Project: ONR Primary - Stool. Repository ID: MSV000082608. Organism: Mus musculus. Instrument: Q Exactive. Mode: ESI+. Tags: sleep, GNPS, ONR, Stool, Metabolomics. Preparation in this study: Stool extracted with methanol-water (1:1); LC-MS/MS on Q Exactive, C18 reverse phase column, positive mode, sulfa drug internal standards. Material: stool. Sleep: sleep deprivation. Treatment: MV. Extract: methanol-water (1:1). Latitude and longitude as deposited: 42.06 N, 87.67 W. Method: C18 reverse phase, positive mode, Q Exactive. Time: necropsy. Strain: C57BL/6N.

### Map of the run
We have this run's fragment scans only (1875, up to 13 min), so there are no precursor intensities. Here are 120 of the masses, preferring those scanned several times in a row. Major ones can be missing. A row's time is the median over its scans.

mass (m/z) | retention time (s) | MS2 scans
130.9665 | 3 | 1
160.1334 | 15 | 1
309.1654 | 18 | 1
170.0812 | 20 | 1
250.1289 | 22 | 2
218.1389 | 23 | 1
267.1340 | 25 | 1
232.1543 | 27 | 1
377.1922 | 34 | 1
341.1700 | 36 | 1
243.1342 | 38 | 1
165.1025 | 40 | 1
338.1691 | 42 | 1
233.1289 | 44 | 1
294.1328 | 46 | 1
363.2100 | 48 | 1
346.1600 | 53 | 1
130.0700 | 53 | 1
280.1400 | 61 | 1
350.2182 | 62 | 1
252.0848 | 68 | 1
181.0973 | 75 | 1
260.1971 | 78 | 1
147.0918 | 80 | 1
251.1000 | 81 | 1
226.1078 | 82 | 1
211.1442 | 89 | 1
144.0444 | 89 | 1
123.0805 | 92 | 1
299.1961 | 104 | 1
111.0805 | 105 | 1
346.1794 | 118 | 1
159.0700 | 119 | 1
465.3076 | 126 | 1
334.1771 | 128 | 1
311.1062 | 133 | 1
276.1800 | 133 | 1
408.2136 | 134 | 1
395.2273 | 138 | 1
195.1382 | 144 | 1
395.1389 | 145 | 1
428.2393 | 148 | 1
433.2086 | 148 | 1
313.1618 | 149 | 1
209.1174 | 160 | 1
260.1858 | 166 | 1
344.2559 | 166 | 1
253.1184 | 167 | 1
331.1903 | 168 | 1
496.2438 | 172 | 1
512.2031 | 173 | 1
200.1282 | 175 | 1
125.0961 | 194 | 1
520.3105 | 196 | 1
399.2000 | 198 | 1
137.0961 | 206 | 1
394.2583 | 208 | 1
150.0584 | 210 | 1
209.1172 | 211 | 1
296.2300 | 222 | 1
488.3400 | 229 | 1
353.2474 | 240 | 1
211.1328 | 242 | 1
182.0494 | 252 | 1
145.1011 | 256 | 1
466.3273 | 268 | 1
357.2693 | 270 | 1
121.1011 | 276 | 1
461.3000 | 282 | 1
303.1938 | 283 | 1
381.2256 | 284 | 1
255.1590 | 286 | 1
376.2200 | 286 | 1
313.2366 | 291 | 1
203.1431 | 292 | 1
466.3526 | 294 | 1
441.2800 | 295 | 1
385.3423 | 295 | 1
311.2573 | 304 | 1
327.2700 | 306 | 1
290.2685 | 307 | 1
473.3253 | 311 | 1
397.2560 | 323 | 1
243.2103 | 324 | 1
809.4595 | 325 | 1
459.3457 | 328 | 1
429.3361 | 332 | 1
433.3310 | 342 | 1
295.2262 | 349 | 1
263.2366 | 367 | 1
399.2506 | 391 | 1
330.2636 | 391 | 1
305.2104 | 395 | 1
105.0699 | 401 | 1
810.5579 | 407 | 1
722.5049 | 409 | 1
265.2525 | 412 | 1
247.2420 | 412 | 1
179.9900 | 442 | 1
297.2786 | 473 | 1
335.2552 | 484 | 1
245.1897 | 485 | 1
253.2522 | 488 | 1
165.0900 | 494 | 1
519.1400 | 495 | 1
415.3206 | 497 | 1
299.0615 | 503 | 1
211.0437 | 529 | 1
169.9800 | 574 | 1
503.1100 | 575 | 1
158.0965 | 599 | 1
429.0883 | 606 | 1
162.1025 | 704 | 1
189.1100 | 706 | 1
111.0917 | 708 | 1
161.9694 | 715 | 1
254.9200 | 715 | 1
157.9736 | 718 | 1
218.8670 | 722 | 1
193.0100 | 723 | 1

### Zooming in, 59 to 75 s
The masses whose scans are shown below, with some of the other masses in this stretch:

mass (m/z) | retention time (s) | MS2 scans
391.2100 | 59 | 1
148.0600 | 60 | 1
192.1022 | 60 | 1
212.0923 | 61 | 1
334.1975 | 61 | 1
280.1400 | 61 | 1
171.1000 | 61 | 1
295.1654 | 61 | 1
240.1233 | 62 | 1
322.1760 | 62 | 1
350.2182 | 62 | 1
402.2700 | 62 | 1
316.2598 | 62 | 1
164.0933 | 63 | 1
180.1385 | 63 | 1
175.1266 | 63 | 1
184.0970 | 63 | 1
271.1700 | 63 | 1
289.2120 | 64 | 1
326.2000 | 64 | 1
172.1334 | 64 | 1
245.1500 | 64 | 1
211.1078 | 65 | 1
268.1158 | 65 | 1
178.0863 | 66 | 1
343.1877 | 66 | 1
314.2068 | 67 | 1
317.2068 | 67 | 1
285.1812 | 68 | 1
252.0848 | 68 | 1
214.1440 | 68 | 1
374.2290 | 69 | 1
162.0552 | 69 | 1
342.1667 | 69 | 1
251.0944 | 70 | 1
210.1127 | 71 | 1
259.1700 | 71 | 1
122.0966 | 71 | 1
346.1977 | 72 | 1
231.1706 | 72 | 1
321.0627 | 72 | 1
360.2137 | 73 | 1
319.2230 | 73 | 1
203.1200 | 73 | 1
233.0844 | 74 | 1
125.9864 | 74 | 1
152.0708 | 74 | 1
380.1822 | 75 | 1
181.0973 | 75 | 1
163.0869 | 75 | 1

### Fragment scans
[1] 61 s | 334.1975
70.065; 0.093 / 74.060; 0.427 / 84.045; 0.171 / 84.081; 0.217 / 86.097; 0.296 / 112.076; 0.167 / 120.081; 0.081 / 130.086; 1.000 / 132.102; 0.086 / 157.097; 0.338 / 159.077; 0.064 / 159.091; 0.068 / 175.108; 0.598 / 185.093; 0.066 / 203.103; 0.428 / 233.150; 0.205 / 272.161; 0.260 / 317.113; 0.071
Tentatively Thr-Thr-Leu, CC(C)CC(NC(=O)C(NC(=O)C(N)C(C)O)C(C)O)C(=O)O or a related isomer (C14H27N3O6, [M+H]+). Confidence 0.51.
Ranked candidates for C14H27N3O6 [M+H]+: Thr-Thr-Leu, CC(C)CC(NC(=O)C(NC(=O)C(N)C(C)O)C(C)O)C(=O)O: 0.15 | Thr-Thr-Ile, CCC(C)C(NC(=O)C(NC(=O)C(N)C(C)O)C(C)O)C(=O)O: 0.11 | other: 0.74
Fragment ions: 70.065 C4H8N+ | 74.060 C3H8NO+ | 84.045 C4H6NO+ | 84.081 C5H10N+ | 86.097 C5H12N+ | 112.076 C6H10NO+ | 120.081 C8H10N+ | 130.086 C6H12NO2+ | 132.102 C6H14NO2+ | 157.097 C7H13N2O2+ | 159.077 C6H11N2O3+ | 159.091 C10H11N2+ | 175.108 C7H15N2O3+ | 185.093 C8H13N2O3+ | 203.103 C8H15N2O4+ | 233.150 C10H21N2O4+ | 272.161 C12H22N3O4+

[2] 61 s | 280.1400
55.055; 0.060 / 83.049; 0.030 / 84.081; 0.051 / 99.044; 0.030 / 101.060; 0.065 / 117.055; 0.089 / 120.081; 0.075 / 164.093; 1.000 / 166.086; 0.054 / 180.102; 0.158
Tentatively N6-Ethyl-deoxyadenosine, CCNc1ncnc2c1ncn2C1CC(O)C(CO)O1 (C12H17N5O3, [M+H]+). Confidence 0.51. Class: Purine nucleosides.
Ranked candidates for C12H17N5O3 [M+H]+: N6-Ethyl-deoxyadenosine, CCNc1ncnc2c1ncn2C1CC(O)C(CO)O1: 0.51 | other: 0.49
Fragment ions: 55.055 C4H7+ | 84.081 C5H10N+ | 101.060 C5H9O2+ | 117.055 C5H9O3+ | 120.081 C8H10N+ | 164.093 C7H10N5+ | 166.086 C9H12NO2+ | 180.102 C10H14NO2+

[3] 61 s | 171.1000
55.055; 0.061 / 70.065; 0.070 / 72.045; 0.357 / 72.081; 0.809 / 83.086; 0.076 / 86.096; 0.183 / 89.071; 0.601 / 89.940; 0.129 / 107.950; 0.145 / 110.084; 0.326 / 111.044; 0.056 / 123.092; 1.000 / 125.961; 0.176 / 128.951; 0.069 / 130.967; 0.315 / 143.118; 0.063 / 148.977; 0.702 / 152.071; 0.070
Fragments with one fitting formula: 123.092 C7H11N2+, 111.044 C6H7O2+, 83.086 C6H11+. Formula: undetermined. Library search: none.

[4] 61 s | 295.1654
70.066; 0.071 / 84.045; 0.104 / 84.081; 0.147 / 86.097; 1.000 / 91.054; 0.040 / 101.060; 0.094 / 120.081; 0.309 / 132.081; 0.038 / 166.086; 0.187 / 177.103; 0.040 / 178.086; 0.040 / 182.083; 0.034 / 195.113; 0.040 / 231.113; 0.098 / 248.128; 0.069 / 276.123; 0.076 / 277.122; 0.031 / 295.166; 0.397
[M+H]+ of C15H22N2O4; probably H-Leu-Tyr-OH, CC(C)CC(N)C(=O)NC(Cc1ccc(O)cc1)C(=O)O or a near isomer. Confidence 0.70. Class: Carboxylic acids and derivatives.
Fragment ions: 70.066 C4H8N+ | 84.045 C4H6NO+ | 84.081 C5H10N+ | 86.097 C5H12N+ | 91.054 C7H7+ | 101.060 C5H9O2+ | 120.081 C8H10N+ | 166.086 C9H12NO2+ | 177.103 C10H13N2O+ | 231.113 C13H15N2O2+ | 248.128 C14H18NO3+ | 295.166 precursor

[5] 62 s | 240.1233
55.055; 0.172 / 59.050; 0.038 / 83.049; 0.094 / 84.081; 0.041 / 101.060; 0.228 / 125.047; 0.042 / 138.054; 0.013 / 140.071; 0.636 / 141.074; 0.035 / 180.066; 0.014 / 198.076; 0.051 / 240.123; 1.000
The ion is C12H18NO4+. Confidence 0.99.
Ranked candidates for C12H17NO4 [M+H]+: CCc1c(O)c(=O)ccn1CCCCC(=O)O (in silico): 0.17 | other: 0.83
Fragment ions: 55.055 C4H7+ | 59.050 C3H7O+ | 83.049 C5H7O+ | 84.081 C5H10N+ | 101.060 C5H9O2+ | 140.071 C7H10NO2+ | 198.076 C9H12NO4+ | 240.123 precursor

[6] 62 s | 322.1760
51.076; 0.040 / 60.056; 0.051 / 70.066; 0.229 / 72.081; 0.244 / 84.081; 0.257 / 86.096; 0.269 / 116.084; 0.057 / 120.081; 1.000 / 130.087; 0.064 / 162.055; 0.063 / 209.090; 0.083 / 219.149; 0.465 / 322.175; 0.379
Tentatively Phe-Val-Gly, CC(C)C(NC(=O)C(N)Cc1ccccc1)C(=O)NCC(=O)O or a related isomer (C16H23N3O4, [M+H]+). Confidence 0.69. Class: Polypeptides.
Fragment ions: 70.066 C4H8N+ | 72.081 C4H10N+ | 84.081 C5H10N+ | 86.096 C5H12N+ | 120.081 C8H10N+ | 130.087 C6H12NO2+ | 162.055 C9H8NO2+ | 219.149 C13H19N2O+ | 322.175 precursor

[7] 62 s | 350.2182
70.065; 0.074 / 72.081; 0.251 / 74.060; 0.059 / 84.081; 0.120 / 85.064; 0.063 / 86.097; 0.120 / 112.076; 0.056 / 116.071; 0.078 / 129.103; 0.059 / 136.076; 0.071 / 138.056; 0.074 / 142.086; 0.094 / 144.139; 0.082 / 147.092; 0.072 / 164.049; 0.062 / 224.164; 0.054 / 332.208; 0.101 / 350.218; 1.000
Mass differences fit H2O to 332.208. Tentative formulas, best first: C17H28N5O3+ 0.58; C16H32NO7+ 0.42. If right, neutral C17H27N5O3, [M+H]+. Assuming C17H28N5O3+: assigned ions: 332.208 C17H26N5O2+, 224.164 C13H22NO2+, 147.092 C9H11N2+, 144.139 C8H18NO+, 142.086 C7H12NO2+, 138.056 C7H8NO2+, 136.076 C8H10NO+, 129.103 C6H13N2O+, 116.071 C5H10NO2+, 112.076 C6H10NO+, 86.097 C5H12N+, 85.064 C5H9O+, 84.081 C5H10N+, 74.060 C3H8NO+, 72.081 C4H10N+, 70.065 C4H8N+. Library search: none.

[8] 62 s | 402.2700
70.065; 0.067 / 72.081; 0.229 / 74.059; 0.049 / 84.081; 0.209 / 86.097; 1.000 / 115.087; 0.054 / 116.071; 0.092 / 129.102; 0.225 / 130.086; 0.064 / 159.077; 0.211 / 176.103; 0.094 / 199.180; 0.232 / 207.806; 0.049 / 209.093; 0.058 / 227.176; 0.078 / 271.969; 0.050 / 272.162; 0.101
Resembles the [M+H]+ spectrum of leucylisoleucylarginine (CCC(C)C(NC(=O)C(N)CC(C)C)C(=O)NC(CCCN=C(N)N)C(=O)O, m/z 401.2871); the precursor differs by +O -HN. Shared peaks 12, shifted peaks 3. So [M+H]+ of C18H35N5O5. The link is tentative.
Fragment ions: 70.065 C4H8N+ | 72.081 C4H10N+ | 74.059 C3H8NO+ | 84.081 C5H10N+ | 86.097 C5H12N+ | 115.087 C5H11N2O+ | 116.071 C5H10NO2+ | 129.102 C6H13N2O+ | 130.086 C6H12NO2+ | 159.077 C6H11N2O3+ | 176.103 C6H14N3O3+ | 199.180 C11H23N2O+ | 209.093 C10H13N2O3+ | 227.176 C12H23N2O2+

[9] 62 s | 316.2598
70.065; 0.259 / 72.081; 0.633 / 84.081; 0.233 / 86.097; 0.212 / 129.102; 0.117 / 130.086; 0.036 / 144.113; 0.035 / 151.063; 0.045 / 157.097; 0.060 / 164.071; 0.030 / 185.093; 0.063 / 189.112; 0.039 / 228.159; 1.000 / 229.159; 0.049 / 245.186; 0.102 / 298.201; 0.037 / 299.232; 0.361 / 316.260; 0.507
Ion C16H34N3O3+, likely [M+H]+ of C16H33N3O3; structure open. Confidence 0.92.
Ranked candidates for C16H33N3O3 [M+H]+: NCCCCNCCCNC(=O)CCCCCCCC(=O)O (in silico): 0.14 | NCCCNCCCCNC(=O)CCCCCCCC(=O)O (in silico): 0.06 | other: 0.80
Fragment ions: 70.065 C4H8N+ | 72.081 C4H10N+ | 84.081 C5H10N+ | 86.097 C5H12N+ | 129.102 C6H13N2O+ | 157.097 C7H13N2O2+ | 228.159 C12H22NO3+ | 245.186 C12H25N2O3+ | 299.232 C16H31N2O3+ | 316.260 precursor

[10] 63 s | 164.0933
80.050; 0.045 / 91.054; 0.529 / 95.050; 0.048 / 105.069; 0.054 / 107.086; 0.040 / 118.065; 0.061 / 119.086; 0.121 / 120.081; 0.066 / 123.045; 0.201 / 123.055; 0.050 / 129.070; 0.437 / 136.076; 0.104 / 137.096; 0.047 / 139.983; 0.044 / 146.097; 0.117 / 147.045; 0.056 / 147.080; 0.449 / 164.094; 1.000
Fragments with one fitting formula: 136.076 C8H10NO+, 123.055 C6H7N2O+, 120.081 C8H10N+, 119.086 C9H11+, 118.065 C8H8N+, 105.069 C8H9+, 95.050 C6H7O+, 91.054 C7H7+. Often a marker: 136.076 (tyrosine immonium), 91.054 (benzyl or tropylium); isomers are possible. Formula: undetermined. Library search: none.

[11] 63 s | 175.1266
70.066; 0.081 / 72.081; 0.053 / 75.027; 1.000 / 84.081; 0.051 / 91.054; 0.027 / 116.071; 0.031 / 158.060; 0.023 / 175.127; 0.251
Ion C8H19N2S+, likely [M+H]+ of C8H18N2S; structure open. Confidence 0.94.
Fragment ions: 70.066 C4H8N+ | 72.081 C4H10N+ | 75.027 C3H7S+ | 84.081 C5H10N+ | 175.127 precursor

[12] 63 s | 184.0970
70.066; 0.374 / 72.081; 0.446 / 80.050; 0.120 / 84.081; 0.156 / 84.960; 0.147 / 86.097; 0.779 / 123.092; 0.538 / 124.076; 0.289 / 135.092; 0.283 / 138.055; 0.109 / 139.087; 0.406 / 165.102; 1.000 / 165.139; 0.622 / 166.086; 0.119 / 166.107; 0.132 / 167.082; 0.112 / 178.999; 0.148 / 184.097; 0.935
The ion is C9H14NO3+. Possibly formed in the source.

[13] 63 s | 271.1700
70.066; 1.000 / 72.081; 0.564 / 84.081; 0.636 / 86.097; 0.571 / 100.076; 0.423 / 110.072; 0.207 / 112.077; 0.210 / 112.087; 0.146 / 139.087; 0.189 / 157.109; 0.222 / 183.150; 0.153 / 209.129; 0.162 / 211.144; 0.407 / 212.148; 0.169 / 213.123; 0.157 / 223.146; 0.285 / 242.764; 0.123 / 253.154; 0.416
Fragments with one fitting formula: 86.097 C5H12N+, 84.081 C5H10N+, 72.081 C4H10N+, 70.066 C4H8N+. Often a marker: 86.097 (leucine or isoleucine immonium), 84.081 (lysine or pipecolate immonium), 70.066 (proline immonium); isomers are possible. Formula: undetermined. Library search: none.

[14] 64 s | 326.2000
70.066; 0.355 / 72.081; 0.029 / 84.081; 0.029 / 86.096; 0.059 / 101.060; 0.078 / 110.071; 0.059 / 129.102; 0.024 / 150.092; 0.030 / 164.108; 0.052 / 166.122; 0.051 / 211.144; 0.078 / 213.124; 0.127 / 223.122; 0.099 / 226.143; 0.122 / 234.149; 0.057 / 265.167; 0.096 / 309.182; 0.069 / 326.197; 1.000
Fragments with one fitting formula: 164.108 C10H14NO+, 150.092 C9H12NO+, 129.102 C6H13N2O+, 110.071 C5H8N3+, 101.060 C5H9O2+, 86.096 C5H12N+, 84.081 C5H10N+, 72.081 C4H10N+, 70.066 C4H8N+. Often a marker: 110.071 (histidine immonium), 86.096 (leucine or isoleucine immonium), 70.066 (proline immonium); isomers are possible. Formula: undetermined. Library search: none.

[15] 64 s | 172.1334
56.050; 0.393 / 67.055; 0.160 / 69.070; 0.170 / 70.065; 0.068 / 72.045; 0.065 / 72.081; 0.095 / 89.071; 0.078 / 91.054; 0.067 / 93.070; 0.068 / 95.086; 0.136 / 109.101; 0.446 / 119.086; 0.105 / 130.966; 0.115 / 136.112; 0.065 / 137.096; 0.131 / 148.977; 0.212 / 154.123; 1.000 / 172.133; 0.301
Ion C9H18NO2+, likely [M+H]+ of C9H17NO2; structure open. Confidence 0.74.
Fragment ions: 56.050 C3H6N+ | 67.055 C5H7+ | 69.070 C5H9+ | 70.065 C4H8N+ | 72.045 C3H6NO+ | 72.081 C4H10N+ | 91.054 C7H7+ | 93.070 C7H9+ | 95.086 C7H11+ | 109.101 C8H13+ | 119.086 C9H11+ | 136.112 C9H14N+ | 137.096 C9H13O+ | 154.123 C9H16NO+ | 172.133 precursor

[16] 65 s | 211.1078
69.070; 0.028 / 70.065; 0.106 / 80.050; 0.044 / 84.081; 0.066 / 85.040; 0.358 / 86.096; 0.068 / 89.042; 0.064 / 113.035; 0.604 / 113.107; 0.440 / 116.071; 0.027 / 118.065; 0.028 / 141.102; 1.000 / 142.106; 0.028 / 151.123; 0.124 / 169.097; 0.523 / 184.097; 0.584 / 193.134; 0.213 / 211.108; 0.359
The ion is C10H15N2O3+. Confidence 0.94.
Fragment ions: 70.065 C4H8N+ | 80.050 C5H6N+ | 84.081 C5H10N+ | 85.040 C3H5N2O+ | 86.096 C5H12N+ | 113.035 C4H5N2O2+ | 113.107 C6H13N2+ | 141.102 C7H13N2O+ | 169.097 C8H13N2O2+ | 184.097 C9H14NO3+ | 211.108 precursor

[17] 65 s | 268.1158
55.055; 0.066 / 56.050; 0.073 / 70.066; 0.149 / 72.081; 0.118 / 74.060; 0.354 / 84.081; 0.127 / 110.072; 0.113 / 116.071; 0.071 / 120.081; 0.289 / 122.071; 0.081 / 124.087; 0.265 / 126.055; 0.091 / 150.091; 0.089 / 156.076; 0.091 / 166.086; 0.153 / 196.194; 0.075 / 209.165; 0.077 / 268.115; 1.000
Fragments with one fitting formula: 126.055 C6H8NO2+, 124.087 C6H10N3+, 122.071 C6H8N3+, 120.081 C8H10N+, 116.071 C5H10NO2+, 84.081 C5H10N+, 74.060 C3H8NO+, 72.081 C4H10N+, 70.066 C4H8N+, 56.050 C3H6N+, 55.055 C4H7+. Often a marker: 120.081 (phenylalanine immonium), 84.081 (lysine or pipecolate immonium), 70.066 (proline immonium); isomers are possible. Formula: undetermined. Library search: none.

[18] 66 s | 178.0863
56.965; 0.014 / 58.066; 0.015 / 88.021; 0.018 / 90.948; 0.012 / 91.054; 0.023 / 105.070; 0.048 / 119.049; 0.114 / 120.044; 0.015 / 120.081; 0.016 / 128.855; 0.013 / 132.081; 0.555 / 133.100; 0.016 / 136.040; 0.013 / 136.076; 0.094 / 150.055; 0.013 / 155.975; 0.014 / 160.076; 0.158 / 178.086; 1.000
Ion C10H12NO2+, likely [M+H]+ of C10H11NO2; structure open. Confidence 0.81.
Ranked candidates for C10H11NO2 [M+H]+: 1,2,3,4-Tetrahydroisoquinoline-3-carboxylic acid, O=C(O)C1Cc2ccccc2CN1: 0.35 | [(3S)-1,2,3,4-tetrahydroisoquinolin-3-yl] formate, O=COC1Cc2ccccc2CN1: 0.03 | other: 0.62
Fragment ions: 91.054 C7H7+ | 105.070 C8H9+ | 119.049 C8H7O+ | 132.081 C9H10N+ | 136.076 C8H10NO+ | 160.076 C10H10NO+ | 178.086 precursor

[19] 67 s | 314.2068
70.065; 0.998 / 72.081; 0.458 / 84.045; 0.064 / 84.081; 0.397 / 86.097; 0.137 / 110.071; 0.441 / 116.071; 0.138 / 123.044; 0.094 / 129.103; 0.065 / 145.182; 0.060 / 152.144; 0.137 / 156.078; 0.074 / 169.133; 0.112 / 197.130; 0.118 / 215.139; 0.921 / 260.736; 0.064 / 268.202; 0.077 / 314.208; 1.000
Ion C15H28N3O4+, likely [M+H]+ of C15H27N3O4; structure open. Confidence 0.96.
Ranked candidates for C15H27N3O4 [M+H]+: Val-Pro-Val, CC(C)C(N)C(=O)N1CCCC1C(=O)NC(C(=O)O)C(C)C: 0.22 | Pro-Val-Val, CC(C)C(NC(=O)C(NC(=O)C1CCCN1)C(C)C)C(=O)O: 0.08 | Val-Val-Pro, CC(C)C(N)C(=O)NC(C(=O)N1CCCC1C(=O)O)C(C)C: 0.06 | other: 0.64
Fragment ions: 70.065 C4H8N+ | 72.081 C4H10N+ | 84.045 C4H6NO+ | 84.081 C5H10N+ | 86.097 C5H12N+ | 110.071 C5H8N3+ | 116.071 C5H10NO2+ | 123.044 C7H7O2+ | 129.103 C6H13N2O+ | 152.144 C10H18N+ | 169.133 C9H17N2O+ | 215.139 C10H19N2O3+ | 268.202 C14H26N3O2+ | 314.208 precursor

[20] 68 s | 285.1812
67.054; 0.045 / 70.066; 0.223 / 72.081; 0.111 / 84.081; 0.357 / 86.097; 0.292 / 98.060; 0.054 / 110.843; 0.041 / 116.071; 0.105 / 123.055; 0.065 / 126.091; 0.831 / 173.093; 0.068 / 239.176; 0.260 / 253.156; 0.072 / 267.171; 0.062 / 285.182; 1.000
Ion C14H25N2O4+, likely [M+H]+ of C14H24N2O4; structure open. Confidence 0.83. Class: Carboxylic acids and derivatives.
Ranked candidates for C14H24N2O4 [M+H]+: CCC(C)C(NC(=O)C1CCCN(C(C)=O)C1)C(=O)O: 0.14 | other: 0.86
Fragment ions: 67.054 C5H7+ | 70.066 C4H8N+ | 72.081 C4H10N+ | 84.081 C5H10N+ | 86.097 C5H12N+ | 98.060 C5H8NO+ | 116.071 C5H10NO2+ | 123.055 C6H7N2O+ | 126.091 C7H12NO+ | 173.093 C7H13N2O3+ | 239.176 C13H23N2O2+ | 253.156 C13H21N2O3+ | 267.171 C14H23N2O3+ | 285.182 precursor

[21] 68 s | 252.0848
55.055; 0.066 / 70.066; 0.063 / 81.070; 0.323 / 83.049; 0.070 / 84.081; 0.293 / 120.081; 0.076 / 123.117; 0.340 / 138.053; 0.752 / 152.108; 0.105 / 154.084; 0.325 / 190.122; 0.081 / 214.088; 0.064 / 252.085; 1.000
Ion formula probably C10H15NNaO5+. This ion alone may not settle the call. Confidence 0.65.
Fragment ions: 55.055 C4H7+ | 70.066 C4H8N+ | 81.070 C6H9+ | 83.049 C5H7O+ | 84.081 C5H10N+ | 120.081 C8H10N+ | 138.053 C5H9NNaO2+ | 154.084 C6H13NNaO2+ | 252.085 precursor

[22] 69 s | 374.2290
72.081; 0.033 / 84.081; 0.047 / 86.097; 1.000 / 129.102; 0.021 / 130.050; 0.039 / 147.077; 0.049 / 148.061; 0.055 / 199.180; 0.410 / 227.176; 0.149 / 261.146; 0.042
Tentatively Ile-Ile-Glu, CCC(C)C(N)C(=O)NC(C(=O)NC(CCC(=O)O)C(=O)O)C(C)CC or a related isomer (C17H31N3O6, [M+H]+). Confidence 0.51.
Ranked candidates for C17H31N3O6 [M+H]+: Ile-Ile-Glu, CCC(C)C(N)C(=O)NC(C(=O)NC(CCC(=O)O)C(=O)O)C(C)CC: 0.17 | Leu-Leu-Glu, CC(C)CC(N)C(=O)NC(CC(C)C)C(=O)NC(CCC(=O)O)C(=O)O: 0.10 | Ile-Leu-Glu, CCC(C)C(N)C(=O)NC(CC(C)C)C(=O)NC(CCC(=O)O)C(=O)O: 0.07 | Leu-Ile-Glu, CCC(C)C(NC(=O)C(N)CC(C)C)C(=O)NC(CCC(=O)O)C(=O)O: 0.05 | other: 0.61
Fragment ions: 84.081 C5H10N+ | 86.097 C5H12N+ | 147.077 C5H11N2O3+ | 148.061 C5H10NO4+ | 199.180 C11H23N2O+ | 227.176 C12H23N2O2+ | 261.146 C11H21N2O5+

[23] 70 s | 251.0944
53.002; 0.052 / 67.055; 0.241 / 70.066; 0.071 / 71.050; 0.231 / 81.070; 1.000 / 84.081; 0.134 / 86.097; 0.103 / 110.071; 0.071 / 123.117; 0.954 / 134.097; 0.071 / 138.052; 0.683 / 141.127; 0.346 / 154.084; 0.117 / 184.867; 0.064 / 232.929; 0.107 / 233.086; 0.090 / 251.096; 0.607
Fragments with one fitting formula: 141.127 C9H17O+, 134.097 C9H12N+, 123.117 C9H15+, 110.071 C5H8N3+, 86.097 C5H12N+, 84.081 C5H10N+, 81.070 C6H9+, 71.050 C4H7O+, 70.066 C4H8N+, 67.055 C5H7+. Formula: undetermined. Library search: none.

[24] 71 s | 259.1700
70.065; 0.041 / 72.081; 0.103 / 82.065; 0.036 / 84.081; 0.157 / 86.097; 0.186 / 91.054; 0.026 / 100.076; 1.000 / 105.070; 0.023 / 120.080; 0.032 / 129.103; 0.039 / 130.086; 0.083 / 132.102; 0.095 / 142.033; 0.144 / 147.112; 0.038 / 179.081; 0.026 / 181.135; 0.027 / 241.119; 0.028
Fragments with one fitting formula: 86.097 C5H12N+, 84.081 C5H10N+, 72.081 C4H10N+. Often a marker: 86.097 (leucine or isoleucine immonium), 84.081 (lysine or pipecolate immonium); isomers are possible. Formula: undetermined. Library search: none.

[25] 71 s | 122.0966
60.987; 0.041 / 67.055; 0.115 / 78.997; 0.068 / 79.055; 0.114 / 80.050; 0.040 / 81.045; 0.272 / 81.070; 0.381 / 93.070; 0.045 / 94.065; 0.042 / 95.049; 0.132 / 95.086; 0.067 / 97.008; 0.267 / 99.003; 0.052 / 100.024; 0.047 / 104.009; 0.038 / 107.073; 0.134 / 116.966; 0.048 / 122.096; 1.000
The ion is C8H12N+.

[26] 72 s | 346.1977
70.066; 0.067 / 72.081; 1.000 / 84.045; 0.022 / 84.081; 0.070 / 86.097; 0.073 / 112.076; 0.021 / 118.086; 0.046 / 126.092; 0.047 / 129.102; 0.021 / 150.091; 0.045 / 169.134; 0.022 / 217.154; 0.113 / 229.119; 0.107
Ion C15H28N3O6+, likely [M+H]+ of C15H27N3O6; structure open. Confidence 0.86.
Fragment ions: 70.066 C4H8N+ | 72.081 C4H10N+ | 84.081 C5H10N+ | 86.097 C5H12N+ | 118.086 C5H12NO2+ | 126.092 C7H12NO+ | 150.091 C9H12NO+ | 217.154 C10H21N2O3+ | 229.119 C10H17N2O4+

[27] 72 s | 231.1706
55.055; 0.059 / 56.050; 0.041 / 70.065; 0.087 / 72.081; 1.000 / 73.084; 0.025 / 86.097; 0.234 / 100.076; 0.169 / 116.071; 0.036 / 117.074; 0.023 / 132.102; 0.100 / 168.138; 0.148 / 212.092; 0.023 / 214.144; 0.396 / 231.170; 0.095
Ion C11H23N2O3+, likely [M+H]+ of C11H22N2O3; structure open. Confidence 0.99.
Ranked candidates for C11H22N2O3 [M+H]+: Valylleucine, CC(C)CC(NC(=O)C(N)C(C)C)C(=O)O: 0.15 | ValylIsoleucine, CCC(C)C(NC(=O)C(N)C(C)C)C(=O)O: 0.09 | other: 0.76
Fragment ions: 55.055 C4H7+ | 56.050 C3H6N+ | 70.065 C4H8N+ | 72.081 C4H10N+ | 86.097 C5H12N+ | 100.076 C5H10NO+ | 132.102 C6H14NO2+ | 168.138 C10H18NO+ | 214.144 C11H20NO3+ | 231.170 precursor

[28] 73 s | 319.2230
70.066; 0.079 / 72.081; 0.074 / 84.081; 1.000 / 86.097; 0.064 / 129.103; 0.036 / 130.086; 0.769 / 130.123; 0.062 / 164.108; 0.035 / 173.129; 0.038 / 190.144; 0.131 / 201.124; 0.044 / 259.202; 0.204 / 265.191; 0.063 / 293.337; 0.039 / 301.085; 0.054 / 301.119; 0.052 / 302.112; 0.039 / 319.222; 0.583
Ion C15H31N2O5+, likely [M+H]+ of C15H30N2O5; structure open. Confidence 0.88. Class: Carboxylic acids and derivatives.
Ranked candidates for C15H30N2O5 [M+H]+: Pegvaliase, COCCOCCCCCC(=O)NCCCCC(N)C(=O)O: 0.35 | other: 0.65
Fragment ions: 70.066 C4H8N+ | 72.081 C4H10N+ | 84.081 C5H10N+ | 86.097 C5H12N+ | 130.086 C6H12NO2+ | 130.123 C7H16NO+ | 190.144 C9H20NO3+ | 201.124 C9H17N2O3+ | 259.202 C13H27N2O3+ | 265.191 C15H25N2O2+ | 319.222 precursor

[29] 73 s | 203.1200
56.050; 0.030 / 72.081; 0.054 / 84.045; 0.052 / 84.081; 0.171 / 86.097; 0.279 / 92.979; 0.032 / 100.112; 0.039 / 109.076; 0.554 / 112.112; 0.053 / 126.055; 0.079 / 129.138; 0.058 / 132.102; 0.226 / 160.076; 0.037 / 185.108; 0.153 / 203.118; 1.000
Ion C12H15N2O+, likely [M+H]+ of C12H14N2O; structure open. Confidence 0.82.
Fragment ions: 56.050 C3H6N+ | 72.081 C4H10N+ | 84.045 C4H6NO+ | 84.081 C5H10N+ | 109.076 C6H9N2+ | 160.076 C10H10NO+ | 185.108 C12H13N2+ | 203.118 precursor

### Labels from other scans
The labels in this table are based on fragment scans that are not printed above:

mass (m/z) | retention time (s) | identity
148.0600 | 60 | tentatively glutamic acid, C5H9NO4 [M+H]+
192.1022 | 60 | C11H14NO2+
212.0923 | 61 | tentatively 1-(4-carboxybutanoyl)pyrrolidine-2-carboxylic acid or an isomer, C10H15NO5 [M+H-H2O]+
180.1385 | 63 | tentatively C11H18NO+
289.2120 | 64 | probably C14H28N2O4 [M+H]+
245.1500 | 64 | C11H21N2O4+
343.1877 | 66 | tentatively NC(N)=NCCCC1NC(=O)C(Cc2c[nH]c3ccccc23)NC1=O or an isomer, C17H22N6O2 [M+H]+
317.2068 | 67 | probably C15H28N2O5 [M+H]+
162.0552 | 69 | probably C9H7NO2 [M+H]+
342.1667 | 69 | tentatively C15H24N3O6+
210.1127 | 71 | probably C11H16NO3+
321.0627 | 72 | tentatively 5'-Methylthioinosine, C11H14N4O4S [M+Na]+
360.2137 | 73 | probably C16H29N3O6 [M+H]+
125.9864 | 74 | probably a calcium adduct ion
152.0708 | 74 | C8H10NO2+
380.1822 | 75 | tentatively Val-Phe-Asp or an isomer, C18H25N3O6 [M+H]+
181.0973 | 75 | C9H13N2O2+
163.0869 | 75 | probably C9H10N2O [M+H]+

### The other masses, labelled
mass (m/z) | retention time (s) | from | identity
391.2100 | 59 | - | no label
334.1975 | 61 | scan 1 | tentatively Thr-Thr-Leu or an isomer, C14H27N3O6 [M+H]+
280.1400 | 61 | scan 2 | tentatively N6-Ethyl-deoxyadenosine, C12H17N5O3 [M+H]+
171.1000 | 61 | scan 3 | no label
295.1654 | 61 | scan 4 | likely H-Leu-Tyr-OH or an isomer, C15H22N2O4 [M+H]+
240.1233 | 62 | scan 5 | C12H18NO4+
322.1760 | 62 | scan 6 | tentatively Phe-Val-Gly or an isomer, C16H23N3O4 [M+H]+
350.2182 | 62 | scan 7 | no label
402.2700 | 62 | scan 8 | probably C18H35N5O5 [M+H]+
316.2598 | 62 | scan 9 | probably C16H33N3O3 [M+H]+
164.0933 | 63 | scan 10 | no label
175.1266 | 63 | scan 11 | probably C8H18N2S [M+H]+
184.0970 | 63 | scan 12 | probably C9H14NO3+
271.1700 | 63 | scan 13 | no label
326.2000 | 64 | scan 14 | no label
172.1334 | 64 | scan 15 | probably C9H17NO2 [M+H]+
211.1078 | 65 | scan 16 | C10H15N2O3+
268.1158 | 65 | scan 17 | no label
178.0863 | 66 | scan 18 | probably C10H11NO2 [M+H]+
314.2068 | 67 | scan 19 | probably C15H27N3O4 [M+H]+
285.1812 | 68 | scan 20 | probably C14H24N2O4 [M+H]+
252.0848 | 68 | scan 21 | tentatively C10H15NNaO5+
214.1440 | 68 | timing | probably [M+H-NH3]+ of the molecule that gives 231.1706 (C11H22N2O3)
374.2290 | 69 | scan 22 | tentatively Ile-Ile-Glu or an isomer, C17H31N3O6 [M+H]+
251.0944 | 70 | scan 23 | no label
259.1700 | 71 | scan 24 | no label
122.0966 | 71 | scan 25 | probably C8H12N+
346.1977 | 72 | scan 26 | probably C15H27N3O6 [M+H]+
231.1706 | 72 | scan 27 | probably C11H22N2O3 [M+H]+
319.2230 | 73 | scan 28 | probably C15H30N2O5 [M+H]+
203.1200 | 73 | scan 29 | probably C12H14N2O [M+H]+
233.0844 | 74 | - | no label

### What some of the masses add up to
- At 72 s, 2 masses probably come from one molecule, C11H22N2O3: 231.1706 [M+H]+ and 214.1440 [M+H-NH3]+.